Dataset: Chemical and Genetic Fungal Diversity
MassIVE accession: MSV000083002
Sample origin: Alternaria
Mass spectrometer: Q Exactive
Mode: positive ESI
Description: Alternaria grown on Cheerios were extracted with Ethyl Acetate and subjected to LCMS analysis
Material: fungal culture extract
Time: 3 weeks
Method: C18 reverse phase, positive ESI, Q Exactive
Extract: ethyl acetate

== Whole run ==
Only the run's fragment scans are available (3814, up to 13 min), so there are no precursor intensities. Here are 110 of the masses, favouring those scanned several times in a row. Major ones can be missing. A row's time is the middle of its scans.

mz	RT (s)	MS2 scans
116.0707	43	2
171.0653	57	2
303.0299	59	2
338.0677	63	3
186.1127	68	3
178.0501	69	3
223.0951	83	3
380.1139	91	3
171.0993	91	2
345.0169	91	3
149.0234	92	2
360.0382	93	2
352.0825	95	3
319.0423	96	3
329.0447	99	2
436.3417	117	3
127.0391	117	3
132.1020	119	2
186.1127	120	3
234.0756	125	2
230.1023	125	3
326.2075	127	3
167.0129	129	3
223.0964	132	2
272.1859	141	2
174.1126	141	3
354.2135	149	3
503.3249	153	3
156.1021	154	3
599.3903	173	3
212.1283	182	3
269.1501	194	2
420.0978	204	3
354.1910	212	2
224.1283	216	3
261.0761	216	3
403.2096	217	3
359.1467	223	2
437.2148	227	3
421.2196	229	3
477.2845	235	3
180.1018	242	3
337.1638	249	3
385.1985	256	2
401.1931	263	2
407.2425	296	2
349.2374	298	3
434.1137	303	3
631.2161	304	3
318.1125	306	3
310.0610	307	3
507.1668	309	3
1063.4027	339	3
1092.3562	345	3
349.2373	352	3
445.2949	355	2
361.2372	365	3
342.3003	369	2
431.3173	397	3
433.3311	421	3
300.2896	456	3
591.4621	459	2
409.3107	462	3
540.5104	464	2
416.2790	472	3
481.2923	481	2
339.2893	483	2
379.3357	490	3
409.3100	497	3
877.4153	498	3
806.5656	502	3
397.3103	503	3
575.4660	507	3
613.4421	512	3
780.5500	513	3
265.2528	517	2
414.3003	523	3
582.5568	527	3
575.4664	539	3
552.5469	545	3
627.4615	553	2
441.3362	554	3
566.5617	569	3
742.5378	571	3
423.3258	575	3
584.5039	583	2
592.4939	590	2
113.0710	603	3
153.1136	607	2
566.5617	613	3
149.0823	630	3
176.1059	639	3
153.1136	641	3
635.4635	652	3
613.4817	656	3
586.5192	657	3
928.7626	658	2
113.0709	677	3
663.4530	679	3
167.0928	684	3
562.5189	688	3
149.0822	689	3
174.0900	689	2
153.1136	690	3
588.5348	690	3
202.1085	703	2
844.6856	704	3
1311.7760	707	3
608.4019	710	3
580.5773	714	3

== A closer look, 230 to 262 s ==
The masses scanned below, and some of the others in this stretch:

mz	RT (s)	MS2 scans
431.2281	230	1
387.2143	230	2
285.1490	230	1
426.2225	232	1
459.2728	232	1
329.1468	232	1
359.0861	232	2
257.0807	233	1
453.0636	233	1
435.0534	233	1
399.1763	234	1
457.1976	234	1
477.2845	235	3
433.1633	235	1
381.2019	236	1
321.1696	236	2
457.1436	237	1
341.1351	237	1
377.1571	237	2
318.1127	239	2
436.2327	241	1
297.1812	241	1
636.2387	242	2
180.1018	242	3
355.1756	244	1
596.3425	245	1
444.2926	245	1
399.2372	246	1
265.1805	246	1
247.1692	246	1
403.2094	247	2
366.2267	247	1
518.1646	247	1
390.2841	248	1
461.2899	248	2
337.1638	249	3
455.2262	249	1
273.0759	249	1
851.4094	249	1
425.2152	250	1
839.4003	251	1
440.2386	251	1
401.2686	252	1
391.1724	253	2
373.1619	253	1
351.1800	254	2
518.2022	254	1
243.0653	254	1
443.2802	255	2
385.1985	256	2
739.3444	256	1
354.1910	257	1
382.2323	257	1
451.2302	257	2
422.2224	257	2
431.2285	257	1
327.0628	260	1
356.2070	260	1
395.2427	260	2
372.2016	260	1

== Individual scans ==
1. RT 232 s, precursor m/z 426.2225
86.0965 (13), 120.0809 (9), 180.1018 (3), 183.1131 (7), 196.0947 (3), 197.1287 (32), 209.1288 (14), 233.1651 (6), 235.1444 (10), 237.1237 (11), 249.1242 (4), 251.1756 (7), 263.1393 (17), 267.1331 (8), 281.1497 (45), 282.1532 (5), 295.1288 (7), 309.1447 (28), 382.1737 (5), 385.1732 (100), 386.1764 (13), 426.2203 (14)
Ion formula probably C20H32N3O7+. Confidence 0.77.
Peaks: 426.2203: C20H32N3O7+ precursor; 309.1447: C15H21N2O5+; 295.1288: C14H19N2O5+; 281.1497: C14H21N2O4+; 267.1331: C13H19N2O4+; 263.1393: C14H19N2O3+; 251.1756: C14H23N2O2+; 249.1242: C13H17N2O3+; 237.1237: C12H17N2O3+; 235.1444: C13H19N2O2+; 233.1651: C14H21N2O+; 209.1288: C11H17N2O2+; 197.1287: C10H17N2O2+; 183.1131: C9H15N2O2+; 120.0809: C8H10N+; 86.0965: C5H12N+

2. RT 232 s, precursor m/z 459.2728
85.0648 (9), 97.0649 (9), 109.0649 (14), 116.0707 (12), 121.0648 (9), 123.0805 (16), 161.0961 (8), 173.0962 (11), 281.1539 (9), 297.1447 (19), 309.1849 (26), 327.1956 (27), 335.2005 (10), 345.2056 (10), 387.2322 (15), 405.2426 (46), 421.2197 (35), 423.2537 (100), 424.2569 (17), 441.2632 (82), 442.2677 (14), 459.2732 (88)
Likely formula C27H38O6 ([M+H]+, ion C27H39O6+). Confidence 0.70. Likely class: Steroids and steroid derivatives.
Peaks: 459.2732: C27H39O6+ precursor; 441.2632: C27H37O5+ loss of H2O; 423.2537: C27H35O4+ loss of 2 H2O; 405.2426: C27H33O3+ loss of 3 H2O; 387.2322: C27H31O2+; 345.2056: C21H29O4+; 327.1956: C21H27O3+; 309.1849: C21H25O2+; 281.1539: C19H21O2+; 173.0962: C12H13O+; 161.0961: C11H13O+; 123.0805: C8H11O+; 121.0648: C8H9O+; 109.0649: C7H9O+; 97.0649: C6H9O+; 85.0648: C5H9O+

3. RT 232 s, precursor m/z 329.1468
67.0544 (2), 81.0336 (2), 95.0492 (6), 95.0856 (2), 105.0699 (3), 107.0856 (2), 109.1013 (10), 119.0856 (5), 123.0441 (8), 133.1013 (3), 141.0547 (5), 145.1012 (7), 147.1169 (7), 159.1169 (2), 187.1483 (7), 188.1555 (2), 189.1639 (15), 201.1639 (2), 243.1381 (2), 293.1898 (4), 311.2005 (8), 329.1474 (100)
Likely formula C16H22N2O4 ([M+Na]+, ion C16H22N2NaO4+). A better scan would help confirm this. Confidence 0.84.
Peaks: 329.1474: C16H22N2NaO4+ precursor; 243.1381: C16H19O2+ loss of H3N2NaO2; 201.1639: C15H21+; 189.1639: C14H21+; 188.1555: C14H20+•; 187.1483: C14H19+; 159.1169: C12H15+; 147.1169: C11H15+; 145.1012: C11H13+; 141.0547: C7H9O3+; 133.1013: C10H13+; 123.0441: C7H7O2+; 119.0856: C9H11+; 109.1013: C8H13+; 107.0856: C8H11+; 105.0699: C8H9+; 95.0856: C7H11+; 95.0492: C6H7O+; 81.0336: C5H5O+; 67.0544: C5H7+

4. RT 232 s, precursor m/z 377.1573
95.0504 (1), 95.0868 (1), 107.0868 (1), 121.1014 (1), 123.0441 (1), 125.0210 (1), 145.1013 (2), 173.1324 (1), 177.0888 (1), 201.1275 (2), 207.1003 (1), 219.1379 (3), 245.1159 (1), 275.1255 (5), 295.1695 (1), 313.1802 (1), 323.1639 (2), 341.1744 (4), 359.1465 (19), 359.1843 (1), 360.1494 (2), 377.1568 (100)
Likely formula C18H26O7 ([M+Na]+, ion C18H26NaO7+). Confidence 0.75.
Peaks: 377.1568: C18H26NaO7+ precursor; 359.1465: C18H24NaO6+ loss of H2O; 275.1255: C14H20NaO4+; 245.1159: C13H18NaO3+; 219.1379: C14H19O2+; 201.1275: C14H17O+; 177.0888: C9H14NaO2+; 173.1324: C13H17+; 145.1013: C11H13+; 125.0210: C4H6NaO3+; 123.0441: C7H7O2+

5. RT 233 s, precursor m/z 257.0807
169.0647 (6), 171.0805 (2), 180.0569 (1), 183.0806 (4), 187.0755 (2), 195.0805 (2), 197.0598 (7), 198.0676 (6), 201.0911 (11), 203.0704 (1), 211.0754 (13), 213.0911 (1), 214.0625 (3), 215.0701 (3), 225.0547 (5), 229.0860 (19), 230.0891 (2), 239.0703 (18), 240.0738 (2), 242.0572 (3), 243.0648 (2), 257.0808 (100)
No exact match. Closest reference: Altenuene, COc1cc(O)c2c(c1)C1=CC(O)C(O)CC1(C)OC2=O ([M+H-H2O]+ 275.0914), shifted by -18.0106 (-H2O). (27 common, 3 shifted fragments) That gives C15H13O4+. The scaffold is a hypothesis.
Peaks: 257.0808: C15H13O4+ precursor; 242.0572: C14H10O4+•; 239.0703: C15H11O3+ loss of H2O; 229.0860: C14H13O3+ loss of CO; 225.0547: C14H9O3+ loss of CH4O; 215.0701: C13H11O3+ loss of C2H2O; 214.0625: C13H10O3+•; 213.0911: C14H13O2+ loss of CO2; 211.0754: C14H11O2+ loss of CH2O2; 201.0911: C13H13O2+ loss of C2O2; 198.0676: C13H10O2+•; 197.0598: C13H9O2+ loss of C2H4O2; 195.0805: C14H11O+ loss of CH2O3; 187.0755: C12H11O2+ loss of C3H2O2; 183.0806: C13H11O+ loss of C2H2O3; 171.0805: C12H11O+ loss of C3H2O3; 169.0647: C12H9O+ loss of C3H4O3

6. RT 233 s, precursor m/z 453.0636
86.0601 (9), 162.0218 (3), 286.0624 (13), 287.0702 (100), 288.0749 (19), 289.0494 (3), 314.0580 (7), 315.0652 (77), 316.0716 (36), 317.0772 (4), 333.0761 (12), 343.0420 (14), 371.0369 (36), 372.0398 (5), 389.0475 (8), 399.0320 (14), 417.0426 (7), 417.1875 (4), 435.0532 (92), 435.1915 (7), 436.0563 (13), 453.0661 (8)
Likely formula C23H16O8S ([M+H]+, ion C23H17O8S+). Confidence 0.78.
Peaks: 453.0661: C23H17O8S+ precursor; 435.0532: C23H15O7S+ loss of H2O; 417.0426: C23H13O6S+ loss of 2 H2O; 389.0475: C22H13O5S+ loss of CH2O2 + H2O; 343.0420: C21H11O3S+; 333.0761: C20H13O5+; 315.0652: C20H11O4+; 287.0702: C19H11O3+; 286.0624: C19H10O3+•

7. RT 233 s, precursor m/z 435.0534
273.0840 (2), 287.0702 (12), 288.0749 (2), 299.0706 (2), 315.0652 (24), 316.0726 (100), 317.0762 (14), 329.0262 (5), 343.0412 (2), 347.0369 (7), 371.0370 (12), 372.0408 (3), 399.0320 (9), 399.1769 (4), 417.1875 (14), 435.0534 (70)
Comes out with scan 6, and together they fit one molecule, C23H16O8S, as [M+H]+ there and [M+H-H2O]+ here. That would make the ion C23H15O7S+.
Peaks: 435.0534: C23H15O7S+ precursor; 347.0369: C20H11O4S+ loss of C3H4O3; 316.0726: C20H12O4+•; 315.0652: C20H11O4+; 287.0702: C19H11O3+

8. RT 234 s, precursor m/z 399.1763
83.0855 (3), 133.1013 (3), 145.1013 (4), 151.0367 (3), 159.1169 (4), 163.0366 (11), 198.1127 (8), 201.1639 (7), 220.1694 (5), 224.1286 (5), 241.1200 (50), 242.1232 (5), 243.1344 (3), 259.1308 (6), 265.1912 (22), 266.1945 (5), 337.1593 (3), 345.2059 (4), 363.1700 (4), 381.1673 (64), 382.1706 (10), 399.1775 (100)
Low-mass fragments fit 159.1169 C12H15+, 145.1013 C11H13+.

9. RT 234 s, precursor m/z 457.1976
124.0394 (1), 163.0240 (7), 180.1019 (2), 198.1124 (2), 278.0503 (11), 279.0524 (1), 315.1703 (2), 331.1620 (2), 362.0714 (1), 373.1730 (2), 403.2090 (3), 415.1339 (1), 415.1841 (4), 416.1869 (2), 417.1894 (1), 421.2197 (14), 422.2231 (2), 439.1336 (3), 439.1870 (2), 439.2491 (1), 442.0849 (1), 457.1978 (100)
Ion formula probably C24H29N2O7+. A better scan would help confirm this.

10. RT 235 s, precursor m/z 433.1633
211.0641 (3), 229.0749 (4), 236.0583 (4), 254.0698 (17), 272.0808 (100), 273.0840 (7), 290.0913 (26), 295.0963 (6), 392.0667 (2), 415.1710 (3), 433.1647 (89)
Candidate ion formulas, none certain: C18H29N2O8S+ 0.14.

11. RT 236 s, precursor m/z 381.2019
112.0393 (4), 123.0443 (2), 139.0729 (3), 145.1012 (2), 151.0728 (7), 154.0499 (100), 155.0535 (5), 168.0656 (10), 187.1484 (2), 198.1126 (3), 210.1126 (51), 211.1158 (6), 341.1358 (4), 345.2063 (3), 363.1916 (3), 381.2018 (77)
Low-mass fragments fit 168.0656 C8H10NO3+, 154.0499 C7H8NO3+.

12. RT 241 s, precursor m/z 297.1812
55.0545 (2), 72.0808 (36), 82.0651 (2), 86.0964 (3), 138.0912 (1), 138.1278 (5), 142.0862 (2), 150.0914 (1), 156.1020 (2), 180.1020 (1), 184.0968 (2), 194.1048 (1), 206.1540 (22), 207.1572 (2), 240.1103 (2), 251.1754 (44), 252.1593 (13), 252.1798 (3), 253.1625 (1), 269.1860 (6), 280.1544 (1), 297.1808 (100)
Ion formula C15H25N2O4+; adduct and structure open. Confidence 0.99.
Peaks: 297.1808: C15H25N2O4+ precursor; 269.1860: C14H25N2O3+ loss of CO; 252.1593: C14H22NO3+ loss of CH3NO; 251.1754: C14H23N2O2+ loss of CH2O2; 206.1540: C13H20NO+ loss of C2H5NO3; 184.0968: C9H14NO3+; 156.1020: C8H14NO2+; 138.1278: C9H16N+; 86.0964: C5H12N+; 72.0808: C4H10N+; 55.0545: C4H7+

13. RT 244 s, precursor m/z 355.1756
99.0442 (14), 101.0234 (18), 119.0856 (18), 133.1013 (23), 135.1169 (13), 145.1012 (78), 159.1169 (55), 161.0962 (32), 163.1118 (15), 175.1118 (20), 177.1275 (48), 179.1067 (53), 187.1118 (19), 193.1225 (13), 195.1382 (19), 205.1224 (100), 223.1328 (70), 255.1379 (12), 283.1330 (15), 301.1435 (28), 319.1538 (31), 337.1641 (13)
Likely formula C18H26O7 ([M+H]+, ion C18H27O7+). Confidence 0.86.
Peaks: 337.1641: C18H25O6+ loss of H2O; 319.1538: C18H23O5+ loss of 2 H2O; 301.1435: C18H21O4+ loss of 3 H2O; 283.1330: C18H19O3+; 255.1379: C17H19O2+; 223.1328: C13H19O3+; 205.1224: C13H17O2+; 195.1382: C12H19O2+; 193.1225: C12H17O2+; 187.1118: C13H15O+; 179.1067: C11H15O2+; 177.1275: C12H17O+; 175.1118: C12H15O+; 163.1118: C11H15O+; 161.0962: C11H13O+; 159.1169: C12H15+; 145.1012: C11H13+; 135.1169: C10H15+; 133.1013: C10H13+; 119.0856: C9H11+; 101.0234: C4H5O3+; 99.0442: C5H7O2+

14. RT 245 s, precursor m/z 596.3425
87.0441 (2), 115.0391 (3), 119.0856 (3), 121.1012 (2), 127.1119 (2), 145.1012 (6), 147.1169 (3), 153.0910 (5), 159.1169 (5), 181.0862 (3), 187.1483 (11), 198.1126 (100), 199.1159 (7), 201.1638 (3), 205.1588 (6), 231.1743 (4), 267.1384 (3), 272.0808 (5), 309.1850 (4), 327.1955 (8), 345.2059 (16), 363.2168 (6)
Candidate ion formulas, none certain: C31H50NO10+ 0.81. Assuming C31H50NO10+: assigned ions: 363.2168 C21H31O5+, 345.2059 C21H29O4+, 327.1955 C21H27O3+, 231.1743 C16H23O+, 205.1588 C14H21O+, 198.1126 C10H16NO3+, 187.1483 C14H19+, 159.1169 C12H15+, 153.0910 C9H13O2+, 145.1012 C11H13+.

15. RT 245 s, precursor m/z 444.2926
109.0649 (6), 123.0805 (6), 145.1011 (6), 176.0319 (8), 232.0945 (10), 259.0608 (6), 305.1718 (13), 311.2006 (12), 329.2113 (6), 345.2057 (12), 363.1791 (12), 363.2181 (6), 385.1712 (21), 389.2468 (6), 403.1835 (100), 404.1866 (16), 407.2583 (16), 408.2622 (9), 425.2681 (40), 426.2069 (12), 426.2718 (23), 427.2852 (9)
Low-mass fragments fit 145.1011 C11H13+, 123.0805 C8H11O+, 109.0649 C7H9O+.

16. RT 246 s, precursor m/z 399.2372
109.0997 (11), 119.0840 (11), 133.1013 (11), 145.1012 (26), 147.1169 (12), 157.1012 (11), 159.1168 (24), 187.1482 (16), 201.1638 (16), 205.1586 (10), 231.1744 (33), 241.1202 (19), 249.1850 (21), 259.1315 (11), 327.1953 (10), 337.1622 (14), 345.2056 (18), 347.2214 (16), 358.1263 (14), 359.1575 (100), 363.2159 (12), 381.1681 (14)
Ion formula C21H35O7+; adduct and structure open. This ion alone may not settle the call. Confidence 0.91.
Peaks: 363.2159: C21H31O5+ loss of 2 H2O; 345.2056: C21H29O4+ loss of 3 H2O; 327.1953: C21H27O3+; 249.1850: C16H25O2+; 231.1744: C16H23O+; 205.1586: C14H21O+; 201.1638: C15H21+; 187.1482: C14H19+; 159.1168: C12H15+; 157.1012: C12H13+; 147.1169: C11H15+; 145.1012: C11H13+; 133.1013: C10H13+

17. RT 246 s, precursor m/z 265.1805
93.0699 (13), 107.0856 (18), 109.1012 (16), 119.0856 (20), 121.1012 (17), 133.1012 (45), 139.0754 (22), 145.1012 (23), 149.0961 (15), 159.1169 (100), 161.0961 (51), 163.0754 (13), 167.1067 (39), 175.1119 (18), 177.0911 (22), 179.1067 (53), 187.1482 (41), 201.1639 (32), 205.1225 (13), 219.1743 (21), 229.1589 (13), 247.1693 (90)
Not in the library, but it fragments like 9a-hydroxy-3,4a,5-trimethyl-5,6,7,8,8a,9-hexahydro-4H-benzo[f][1]benzofuran-2-one (CC1=C2CC3(C)C(C)CCCC3CC2(O)OC1=O) offset by +14.0157 = +CH2. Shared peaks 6, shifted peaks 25. Likely C16H24O3, observed as [M+H]+. The scaffold is a hypothesis.
Peaks: 247.1693: C16H23O2+ loss of H2O; 229.1589: C16H21O+ loss of 2 H2O; 219.1743: C15H23O+ loss of CH2O2; 205.1225: C13H17O2+ loss of C3H8O; 201.1639: C15H21+ loss of CH2O2 + H2O; 187.1482: C14H19+ loss of C2H6O3; 179.1067: C11H15O2+ loss of C5H10O; 177.0911: C11H13O2+ loss of C5H12O; 163.0754: C10H11O2+; 161.0961: C11H13O+; 159.1169: C12H15+; 149.0961: C10H13O+; 145.1012: C11H13+; 133.1012: C10H13+; 121.1012: C9H13+; 119.0856: C9H11+; 109.1012: C8H13+; 107.0856: C8H11+; 93.0699: C7H9+

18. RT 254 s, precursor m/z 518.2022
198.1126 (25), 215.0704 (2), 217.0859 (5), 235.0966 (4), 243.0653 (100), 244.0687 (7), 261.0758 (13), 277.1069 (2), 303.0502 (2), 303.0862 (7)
Precursor ion composition C26H32NO10+; no structure assigned.
Peaks: 303.0862: C16H15O6+; 261.0758: C14H13O5+; 243.0653: C14H11O4+; 217.0859: C13H13O3+; 198.1126: C10H16NO3+

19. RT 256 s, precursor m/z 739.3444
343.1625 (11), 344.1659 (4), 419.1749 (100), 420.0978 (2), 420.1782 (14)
Ion formula probably C40H47N6O8+. Confidence 0.50. Likely class: Carboxylic acids and derivatives.
Peaks: 419.1749: C28H23N2O2+

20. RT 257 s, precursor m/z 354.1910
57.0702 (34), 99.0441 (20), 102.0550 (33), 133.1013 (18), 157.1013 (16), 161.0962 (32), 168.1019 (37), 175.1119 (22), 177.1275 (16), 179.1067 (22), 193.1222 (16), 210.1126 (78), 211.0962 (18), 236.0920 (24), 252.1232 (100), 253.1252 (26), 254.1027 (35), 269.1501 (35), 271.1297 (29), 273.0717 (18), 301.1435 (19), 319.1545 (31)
Ion formula C18H28NO6+; adduct and structure open. Confidence 0.98.
Peaks: 319.1545: C18H23O5+ loss of H2O + NH3; 301.1435: C18H21O4+ loss of 2 H2O + NH3; 254.1027: C12H16NO5+; 252.1232: C13H18NO4+; 236.0920: C12H14NO4+; 211.0962: C11H15O4+; 210.1126: C11H16NO3+; 193.1222: C12H17O2+; 179.1067: C11H15O2+; 177.1275: C12H17O+; 175.1119: C12H15O+; 168.1019: C9H14NO2+; 161.0962: C11H13O+; 157.1013: C12H13+; 133.1013: C10H13+; 99.0441: C5H7O2+; 57.0702: C4H9+

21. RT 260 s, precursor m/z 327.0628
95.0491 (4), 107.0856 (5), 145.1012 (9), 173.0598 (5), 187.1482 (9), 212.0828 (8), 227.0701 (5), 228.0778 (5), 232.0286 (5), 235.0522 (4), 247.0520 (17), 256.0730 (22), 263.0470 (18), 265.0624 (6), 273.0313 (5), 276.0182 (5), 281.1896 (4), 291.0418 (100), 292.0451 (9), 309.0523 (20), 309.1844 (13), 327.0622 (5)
Likely formula C15H15ClO6 ([M+H]+, ion C15H16ClO6+). Confidence 0.95.
Peaks: 327.0622: C15H16ClO6+ precursor; 309.0523: C15H14ClO5+ loss of H2O; 291.0418: C15H12ClO4+ loss of 2 H2O; 273.0313: C15H10ClO3+ loss of 3 H2O; 265.0624: C14H14ClO3+ loss of CH2O3; 263.0470: C14H12ClO3+ loss of CH2O2 + H2O; 256.0730: C15H12O4+•; 247.0520: C14H12ClO2+ loss of CH4O4; 235.0522: C13H12ClO2+ loss of C2H4O4; 227.0701: C14H11O3+; 173.0598: C11H9O2+; 145.1012: C11H13+; 107.0856: C8H11+; 95.0491: C6H7O+

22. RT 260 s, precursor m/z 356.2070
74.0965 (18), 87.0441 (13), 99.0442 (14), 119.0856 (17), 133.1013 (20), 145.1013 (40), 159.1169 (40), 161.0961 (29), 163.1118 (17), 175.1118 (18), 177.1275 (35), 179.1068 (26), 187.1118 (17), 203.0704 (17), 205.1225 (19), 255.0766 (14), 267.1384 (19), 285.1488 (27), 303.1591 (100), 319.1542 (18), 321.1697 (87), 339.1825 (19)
Ion formula C18H30NO6+; adduct and structure open. Confidence 1.00.
Peaks: 321.1697: C18H25O5+ loss of H2O + NH3; 303.1591: C18H23O4+ loss of 2 H2O + NH3; 285.1488: C18H21O3+; 267.1384: C18H19O2+; 205.1225: C13H17O2+; 187.1118: C13H15O+; 179.1068: C11H15O2+; 177.1275: C12H17O+; 175.1118: C12H15O+; 163.1118: C11H15O+; 161.0961: C11H13O+; 159.1169: C12H15+; 145.1013: C11H13+; 133.1013: C10H13+; 119.0856: C9H11+; 99.0442: C5H7O2+; 87.0441: C4H7O2+

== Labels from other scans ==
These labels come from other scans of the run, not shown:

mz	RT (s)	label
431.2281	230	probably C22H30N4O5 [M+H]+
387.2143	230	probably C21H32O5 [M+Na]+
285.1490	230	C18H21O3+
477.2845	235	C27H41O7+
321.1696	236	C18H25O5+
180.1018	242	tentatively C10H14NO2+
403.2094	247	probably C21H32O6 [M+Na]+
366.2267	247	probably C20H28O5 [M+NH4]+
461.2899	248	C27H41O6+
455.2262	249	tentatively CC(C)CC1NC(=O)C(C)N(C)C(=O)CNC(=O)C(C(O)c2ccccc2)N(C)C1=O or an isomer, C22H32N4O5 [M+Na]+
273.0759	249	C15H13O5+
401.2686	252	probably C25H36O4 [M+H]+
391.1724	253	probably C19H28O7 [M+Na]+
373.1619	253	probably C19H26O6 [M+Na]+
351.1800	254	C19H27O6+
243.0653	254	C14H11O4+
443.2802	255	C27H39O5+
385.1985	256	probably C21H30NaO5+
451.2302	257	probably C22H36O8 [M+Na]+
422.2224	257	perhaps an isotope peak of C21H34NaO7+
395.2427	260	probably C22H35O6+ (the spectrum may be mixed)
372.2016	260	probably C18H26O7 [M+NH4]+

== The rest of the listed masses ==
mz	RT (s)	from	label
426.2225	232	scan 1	tentatively C20H32N3O7+
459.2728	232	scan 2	probably C27H38O6 [M+H]+
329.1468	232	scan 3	probably C16H22N2O4 [M+Na]+
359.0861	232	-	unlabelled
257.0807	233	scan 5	C15H13O4+
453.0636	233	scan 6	probably C23H16O8S [M+H]+
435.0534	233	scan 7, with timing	probably [M+H-H2O]+ of the molecule that gives 453.0636 (C23H16O8S)
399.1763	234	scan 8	unlabelled
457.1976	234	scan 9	tentatively C24H29N2O7+
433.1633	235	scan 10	unlabelled
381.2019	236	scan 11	unlabelled
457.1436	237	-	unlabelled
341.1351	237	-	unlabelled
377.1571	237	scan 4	probably C18H26O7 [M+Na]+
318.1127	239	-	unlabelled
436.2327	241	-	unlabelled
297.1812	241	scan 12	C15H25N2O4+
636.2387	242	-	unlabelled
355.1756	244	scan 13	probably C18H26O7 [M+H]+
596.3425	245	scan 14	unlabelled
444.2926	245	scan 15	unlabelled
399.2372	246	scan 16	probably C21H35O7+
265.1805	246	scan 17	probably C16H24O3 [M+H]+
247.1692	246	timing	probably [M+H-H2O]+ of the molecule that gives 265.1805 (C16H24O3)
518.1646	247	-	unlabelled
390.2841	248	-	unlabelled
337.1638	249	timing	probably [M+H-H2O]+ of the molecule that gives 355.1756 (C18H26O7)
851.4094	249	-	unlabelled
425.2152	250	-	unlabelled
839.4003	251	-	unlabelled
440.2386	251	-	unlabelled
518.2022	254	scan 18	C26H32NO10+
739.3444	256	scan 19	tentatively C40H47N6O8+
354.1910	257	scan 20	C18H28NO6+
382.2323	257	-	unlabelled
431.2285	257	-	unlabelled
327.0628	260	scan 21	probably C15H15ClO6 [M+H]+
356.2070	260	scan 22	C18H30NO6+

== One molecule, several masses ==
- At 233 s, 2 masses probably come from one molecule, C23H16O8S: 453.0636 [M+H]+ and 435.0534 [M+H-H2O]+.
- At 244 s, 2 masses probably come from one molecule, C18H26O7: 355.1756 [M+H]+ and 337.1638 [M+H-H2O]+.
- At 246 s, 2 masses probably come from one molecule, C16H24O3: 265.1805 [M+H]+ and 247.1692 [M+H-H2O]+.